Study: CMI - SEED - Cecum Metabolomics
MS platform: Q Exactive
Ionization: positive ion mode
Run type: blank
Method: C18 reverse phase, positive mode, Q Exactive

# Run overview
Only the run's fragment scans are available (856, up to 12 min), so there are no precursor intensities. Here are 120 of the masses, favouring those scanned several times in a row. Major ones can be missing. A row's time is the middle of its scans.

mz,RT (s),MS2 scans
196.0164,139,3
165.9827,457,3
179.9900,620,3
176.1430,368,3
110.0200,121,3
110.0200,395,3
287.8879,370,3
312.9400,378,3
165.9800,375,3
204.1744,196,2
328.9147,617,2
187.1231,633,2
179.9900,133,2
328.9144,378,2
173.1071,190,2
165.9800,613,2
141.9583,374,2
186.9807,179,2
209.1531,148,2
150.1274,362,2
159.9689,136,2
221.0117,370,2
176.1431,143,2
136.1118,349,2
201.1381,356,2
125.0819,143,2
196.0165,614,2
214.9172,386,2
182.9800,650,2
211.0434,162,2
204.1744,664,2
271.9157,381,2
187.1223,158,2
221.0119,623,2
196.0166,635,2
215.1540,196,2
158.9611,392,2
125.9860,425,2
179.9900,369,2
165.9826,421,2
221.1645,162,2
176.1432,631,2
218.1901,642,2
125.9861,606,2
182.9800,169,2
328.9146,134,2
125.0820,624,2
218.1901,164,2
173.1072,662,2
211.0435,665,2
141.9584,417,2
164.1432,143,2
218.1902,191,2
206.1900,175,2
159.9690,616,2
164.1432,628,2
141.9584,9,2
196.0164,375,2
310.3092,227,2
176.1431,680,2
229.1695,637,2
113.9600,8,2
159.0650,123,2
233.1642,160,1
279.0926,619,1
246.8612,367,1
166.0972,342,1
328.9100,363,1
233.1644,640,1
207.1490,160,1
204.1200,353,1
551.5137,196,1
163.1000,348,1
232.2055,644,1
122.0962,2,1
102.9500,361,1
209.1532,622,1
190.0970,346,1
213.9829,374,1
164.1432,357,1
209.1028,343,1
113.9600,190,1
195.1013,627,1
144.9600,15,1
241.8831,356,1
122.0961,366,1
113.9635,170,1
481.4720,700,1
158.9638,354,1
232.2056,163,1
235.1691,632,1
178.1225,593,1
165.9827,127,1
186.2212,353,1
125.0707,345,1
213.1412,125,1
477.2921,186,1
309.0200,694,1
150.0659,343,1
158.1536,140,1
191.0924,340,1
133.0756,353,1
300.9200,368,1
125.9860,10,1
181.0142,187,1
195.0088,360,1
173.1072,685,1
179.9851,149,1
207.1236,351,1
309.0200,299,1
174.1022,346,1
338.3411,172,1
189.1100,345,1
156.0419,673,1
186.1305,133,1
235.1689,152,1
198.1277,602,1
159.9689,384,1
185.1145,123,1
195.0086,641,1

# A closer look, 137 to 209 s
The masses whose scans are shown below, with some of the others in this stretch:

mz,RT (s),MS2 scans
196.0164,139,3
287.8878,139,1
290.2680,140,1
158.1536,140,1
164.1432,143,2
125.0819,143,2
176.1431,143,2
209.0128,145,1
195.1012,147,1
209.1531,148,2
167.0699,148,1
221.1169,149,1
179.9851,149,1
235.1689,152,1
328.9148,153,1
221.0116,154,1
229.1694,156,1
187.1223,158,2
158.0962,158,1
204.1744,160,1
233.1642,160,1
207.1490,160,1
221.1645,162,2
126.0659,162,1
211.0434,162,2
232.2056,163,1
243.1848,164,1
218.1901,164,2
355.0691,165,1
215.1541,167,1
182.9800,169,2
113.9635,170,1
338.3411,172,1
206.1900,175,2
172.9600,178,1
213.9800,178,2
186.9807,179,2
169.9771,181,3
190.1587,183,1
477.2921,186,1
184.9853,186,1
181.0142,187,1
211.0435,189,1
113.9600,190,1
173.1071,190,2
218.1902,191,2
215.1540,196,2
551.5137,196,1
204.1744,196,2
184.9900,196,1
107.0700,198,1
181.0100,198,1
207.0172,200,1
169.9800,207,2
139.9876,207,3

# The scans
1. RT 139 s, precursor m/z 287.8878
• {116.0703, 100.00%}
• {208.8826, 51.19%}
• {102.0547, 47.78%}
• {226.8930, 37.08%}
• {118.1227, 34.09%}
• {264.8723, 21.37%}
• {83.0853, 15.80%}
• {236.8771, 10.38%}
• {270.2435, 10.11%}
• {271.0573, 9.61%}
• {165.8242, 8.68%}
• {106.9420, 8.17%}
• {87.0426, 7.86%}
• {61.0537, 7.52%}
Likely inorganic or metal-containing ion. A better scan would help confirm this. (p = 0.68)

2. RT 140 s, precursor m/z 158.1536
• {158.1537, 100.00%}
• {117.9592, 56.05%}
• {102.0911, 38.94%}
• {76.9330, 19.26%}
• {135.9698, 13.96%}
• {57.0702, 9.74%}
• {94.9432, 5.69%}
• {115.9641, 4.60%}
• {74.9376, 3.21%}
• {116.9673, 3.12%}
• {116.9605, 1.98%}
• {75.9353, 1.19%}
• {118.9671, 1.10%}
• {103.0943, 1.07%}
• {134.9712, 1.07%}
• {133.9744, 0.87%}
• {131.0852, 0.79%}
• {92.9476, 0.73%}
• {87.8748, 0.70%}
Tentative composition C9H20NO+.

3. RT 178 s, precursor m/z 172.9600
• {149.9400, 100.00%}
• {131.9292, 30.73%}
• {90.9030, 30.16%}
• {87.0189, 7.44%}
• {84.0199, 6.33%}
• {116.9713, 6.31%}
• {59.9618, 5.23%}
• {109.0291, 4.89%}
Likely inorganic or metal-containing ion. (p = 0.80)

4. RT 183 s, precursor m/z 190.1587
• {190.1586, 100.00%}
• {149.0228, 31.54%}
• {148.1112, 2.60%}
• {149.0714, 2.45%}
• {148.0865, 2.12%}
Tentative composition C13H20N+. A better scan would help confirm this.

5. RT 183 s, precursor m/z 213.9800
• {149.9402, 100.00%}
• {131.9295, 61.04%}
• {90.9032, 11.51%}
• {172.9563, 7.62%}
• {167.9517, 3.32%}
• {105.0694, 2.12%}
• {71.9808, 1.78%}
Likely inorganic or metal-containing ion. (p = 0.80)

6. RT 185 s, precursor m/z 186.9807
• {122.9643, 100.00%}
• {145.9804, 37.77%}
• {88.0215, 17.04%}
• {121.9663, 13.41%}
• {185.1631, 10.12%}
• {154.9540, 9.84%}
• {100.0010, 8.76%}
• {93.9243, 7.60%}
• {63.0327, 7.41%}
Likely inorganic or metal-containing ion. (p = 0.80)

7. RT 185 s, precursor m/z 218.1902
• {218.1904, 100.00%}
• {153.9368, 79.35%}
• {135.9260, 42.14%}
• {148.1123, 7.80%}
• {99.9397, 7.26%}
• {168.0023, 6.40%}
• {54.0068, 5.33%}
Tentative composition C15H24N+. A better scan would help confirm this. Much of the strong signal is not assigned to this ion.

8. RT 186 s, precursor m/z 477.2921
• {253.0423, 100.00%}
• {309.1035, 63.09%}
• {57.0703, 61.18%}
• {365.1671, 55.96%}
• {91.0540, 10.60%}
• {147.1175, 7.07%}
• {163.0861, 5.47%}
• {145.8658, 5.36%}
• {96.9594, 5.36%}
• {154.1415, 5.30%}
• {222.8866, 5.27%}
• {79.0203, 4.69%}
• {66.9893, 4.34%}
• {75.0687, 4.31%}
Tentative composition C28H43FO3P+. (p = 0.62).
Assigned peaks: 57.0703: C4H9+ | 91.0540: C7H7+ | 309.1035: C16H19FO3P+ | 365.1671: C20H27FO3P+
Ranked candidates for C28H42FO3P [M+H]+: CC(C)(C)c1ccc(OP(=O)(F)Oc2ccc(C(C)(C)C)cc2C(C)(C)C)c(C(C)(C)C)c1: 0.35 | not listed: 0.65

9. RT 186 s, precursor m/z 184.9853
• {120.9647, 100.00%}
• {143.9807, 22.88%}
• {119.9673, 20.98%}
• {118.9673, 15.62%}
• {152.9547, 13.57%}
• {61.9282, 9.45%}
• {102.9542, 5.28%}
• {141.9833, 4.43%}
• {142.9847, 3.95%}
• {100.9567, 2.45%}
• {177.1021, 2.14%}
Likely inorganic or metal-containing ion. (p = 0.80)

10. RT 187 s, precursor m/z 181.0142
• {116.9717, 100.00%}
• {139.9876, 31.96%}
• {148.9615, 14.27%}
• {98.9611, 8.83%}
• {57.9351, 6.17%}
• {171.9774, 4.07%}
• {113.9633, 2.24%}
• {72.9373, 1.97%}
Likely inorganic or metal-containing ion. (p = 0.80)

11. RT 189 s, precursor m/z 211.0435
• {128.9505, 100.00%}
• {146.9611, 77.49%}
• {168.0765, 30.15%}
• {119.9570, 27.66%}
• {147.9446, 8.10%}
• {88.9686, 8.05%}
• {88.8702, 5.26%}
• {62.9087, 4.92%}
Likely inorganic or metal-containing ion. (p = 0.80)

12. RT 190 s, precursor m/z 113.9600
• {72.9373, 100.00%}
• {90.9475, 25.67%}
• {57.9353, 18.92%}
Likely inorganic or metal-containing ion. (p = 0.80)

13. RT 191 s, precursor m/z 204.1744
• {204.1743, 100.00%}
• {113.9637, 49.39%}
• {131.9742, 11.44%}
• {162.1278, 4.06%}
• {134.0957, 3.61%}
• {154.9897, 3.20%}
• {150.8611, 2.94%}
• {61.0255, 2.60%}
Tentative composition C14H22N+. The call may need more than this one scan.

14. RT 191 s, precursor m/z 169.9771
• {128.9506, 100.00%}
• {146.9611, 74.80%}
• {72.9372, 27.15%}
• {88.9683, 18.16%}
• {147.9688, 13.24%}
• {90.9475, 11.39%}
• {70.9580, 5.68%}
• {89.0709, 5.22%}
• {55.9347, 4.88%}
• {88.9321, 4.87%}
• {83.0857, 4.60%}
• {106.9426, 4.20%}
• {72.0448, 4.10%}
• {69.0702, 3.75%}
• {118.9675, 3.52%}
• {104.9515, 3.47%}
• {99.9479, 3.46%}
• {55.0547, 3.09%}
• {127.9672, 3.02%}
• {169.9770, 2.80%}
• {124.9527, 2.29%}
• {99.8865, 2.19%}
Likely inorganic or metal-containing ion. (p = 0.80)

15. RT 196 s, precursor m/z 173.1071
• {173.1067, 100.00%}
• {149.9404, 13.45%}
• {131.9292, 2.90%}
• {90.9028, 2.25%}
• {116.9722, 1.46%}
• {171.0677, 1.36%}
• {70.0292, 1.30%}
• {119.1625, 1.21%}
Likely inorganic or metal-containing ion. (p = 0.80)

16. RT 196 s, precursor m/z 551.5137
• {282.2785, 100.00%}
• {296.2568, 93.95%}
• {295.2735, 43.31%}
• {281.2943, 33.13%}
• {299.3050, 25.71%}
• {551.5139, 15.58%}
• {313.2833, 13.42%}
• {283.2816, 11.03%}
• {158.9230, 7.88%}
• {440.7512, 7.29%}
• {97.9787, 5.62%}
Tentative composition C34H67N2O3+. (p = 0.84).
Assigned peaks: 281.2943: C18H37N2+ | 282.2785: C18H36NO+ | 295.2735: C18H35N2O+ | 299.3050: C18H39N2O+ | 551.5139: C34H67N2O3+ (precursor)

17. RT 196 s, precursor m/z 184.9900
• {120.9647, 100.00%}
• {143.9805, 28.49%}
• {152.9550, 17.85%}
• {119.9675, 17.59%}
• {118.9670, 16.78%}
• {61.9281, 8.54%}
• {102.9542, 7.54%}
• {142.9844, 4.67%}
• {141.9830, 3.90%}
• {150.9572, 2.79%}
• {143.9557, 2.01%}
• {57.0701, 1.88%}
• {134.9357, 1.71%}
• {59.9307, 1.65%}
Likely inorganic or metal-containing ion. (p = 0.80)

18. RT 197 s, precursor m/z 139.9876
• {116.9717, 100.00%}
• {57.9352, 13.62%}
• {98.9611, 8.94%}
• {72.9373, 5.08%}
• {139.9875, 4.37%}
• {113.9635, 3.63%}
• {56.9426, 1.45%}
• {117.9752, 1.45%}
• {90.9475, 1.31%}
Likely inorganic or metal-containing ion. (p = 0.80)

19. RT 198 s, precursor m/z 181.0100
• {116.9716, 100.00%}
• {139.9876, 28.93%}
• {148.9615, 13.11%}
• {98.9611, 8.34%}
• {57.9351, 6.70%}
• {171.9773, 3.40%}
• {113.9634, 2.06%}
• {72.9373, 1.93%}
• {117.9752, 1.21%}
Likely inorganic or metal-containing ion. (p = 0.80)

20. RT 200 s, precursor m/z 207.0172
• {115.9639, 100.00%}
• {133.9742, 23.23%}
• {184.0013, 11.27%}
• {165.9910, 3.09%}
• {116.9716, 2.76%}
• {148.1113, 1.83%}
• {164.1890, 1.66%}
Likely inorganic or metal-containing ion. (p = 0.80)

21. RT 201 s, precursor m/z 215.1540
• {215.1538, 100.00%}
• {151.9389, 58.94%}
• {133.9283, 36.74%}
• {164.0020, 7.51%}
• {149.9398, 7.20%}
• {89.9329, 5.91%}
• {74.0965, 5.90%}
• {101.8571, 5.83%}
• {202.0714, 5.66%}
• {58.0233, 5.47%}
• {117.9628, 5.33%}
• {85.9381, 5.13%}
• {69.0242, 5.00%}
Likely inorganic or metal-containing ion. A better scan would help confirm this. (p = 0.78)

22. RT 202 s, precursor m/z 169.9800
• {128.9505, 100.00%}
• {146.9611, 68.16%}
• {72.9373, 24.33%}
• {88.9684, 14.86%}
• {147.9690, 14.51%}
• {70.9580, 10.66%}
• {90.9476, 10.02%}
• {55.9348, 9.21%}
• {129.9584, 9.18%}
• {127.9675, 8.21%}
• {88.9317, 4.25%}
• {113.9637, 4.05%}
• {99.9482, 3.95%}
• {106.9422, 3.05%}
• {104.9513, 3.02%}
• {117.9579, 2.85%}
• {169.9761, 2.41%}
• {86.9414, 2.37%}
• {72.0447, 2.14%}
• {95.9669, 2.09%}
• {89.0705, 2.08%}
Likely inorganic or metal-containing ion. (p = 0.80)

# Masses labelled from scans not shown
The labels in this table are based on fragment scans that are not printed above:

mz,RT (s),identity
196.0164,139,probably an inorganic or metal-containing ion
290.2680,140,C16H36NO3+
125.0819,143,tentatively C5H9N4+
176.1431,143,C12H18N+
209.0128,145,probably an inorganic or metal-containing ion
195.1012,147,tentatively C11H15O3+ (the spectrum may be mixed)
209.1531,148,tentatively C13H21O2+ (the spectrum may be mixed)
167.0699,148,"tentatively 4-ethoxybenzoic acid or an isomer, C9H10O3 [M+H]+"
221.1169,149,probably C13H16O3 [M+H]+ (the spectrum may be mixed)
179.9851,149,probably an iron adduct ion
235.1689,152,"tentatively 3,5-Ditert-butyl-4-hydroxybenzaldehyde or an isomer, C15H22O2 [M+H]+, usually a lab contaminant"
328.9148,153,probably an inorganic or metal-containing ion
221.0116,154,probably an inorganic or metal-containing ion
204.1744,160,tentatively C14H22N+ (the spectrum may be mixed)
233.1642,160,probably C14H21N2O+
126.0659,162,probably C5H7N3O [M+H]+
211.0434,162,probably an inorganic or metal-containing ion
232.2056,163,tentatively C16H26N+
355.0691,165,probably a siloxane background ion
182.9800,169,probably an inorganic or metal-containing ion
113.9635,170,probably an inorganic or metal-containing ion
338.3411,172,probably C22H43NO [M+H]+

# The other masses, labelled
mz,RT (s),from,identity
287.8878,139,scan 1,probably an inorganic or metal-containing ion
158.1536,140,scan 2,tentatively C9H20NO+
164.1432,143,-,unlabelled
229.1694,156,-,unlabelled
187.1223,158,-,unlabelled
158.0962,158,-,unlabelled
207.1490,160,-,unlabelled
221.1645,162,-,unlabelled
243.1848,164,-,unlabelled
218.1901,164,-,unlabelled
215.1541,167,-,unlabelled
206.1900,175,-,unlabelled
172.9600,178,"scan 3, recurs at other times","probably an inorganic or metal-containing ion (perhaps background, or a peak's tail)"
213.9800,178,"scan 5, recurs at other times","probably an inorganic or metal-containing ion (perhaps background, or a peak's tail)"
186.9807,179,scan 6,probably an inorganic or metal-containing ion
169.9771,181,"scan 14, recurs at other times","probably an inorganic or metal-containing ion (perhaps background, or a peak's tail)"
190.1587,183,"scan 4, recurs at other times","tentatively C13H20N+ (perhaps background, or a peak's tail)"
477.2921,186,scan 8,tentatively C28H43FO3P+
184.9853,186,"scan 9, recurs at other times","probably an inorganic or metal-containing ion (perhaps background, or a peak's tail)"
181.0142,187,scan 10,probably an inorganic or metal-containing ion
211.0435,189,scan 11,probably an inorganic or metal-containing ion
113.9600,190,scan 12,probably an inorganic or metal-containing ion
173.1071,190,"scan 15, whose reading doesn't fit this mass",unlabelled
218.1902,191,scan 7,tentatively C15H24N+ (the spectrum may be mixed)
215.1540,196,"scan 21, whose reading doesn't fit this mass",unlabelled
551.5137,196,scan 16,tentatively C34H67N2O3+
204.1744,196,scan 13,tentatively C14H22N+
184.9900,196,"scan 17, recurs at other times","probably an inorganic or metal-containing ion (perhaps background, or a peak's tail)"
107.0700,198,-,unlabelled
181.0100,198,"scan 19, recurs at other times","probably an inorganic or metal-containing ion (perhaps background, or a peak's tail)"
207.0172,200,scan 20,probably an inorganic or metal-containing ion
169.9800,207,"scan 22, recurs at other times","probably an inorganic or metal-containing ion (perhaps background, or a peak's tail)"
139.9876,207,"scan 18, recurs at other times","probably an inorganic or metal-containing ion (perhaps background, or a peak's tail)"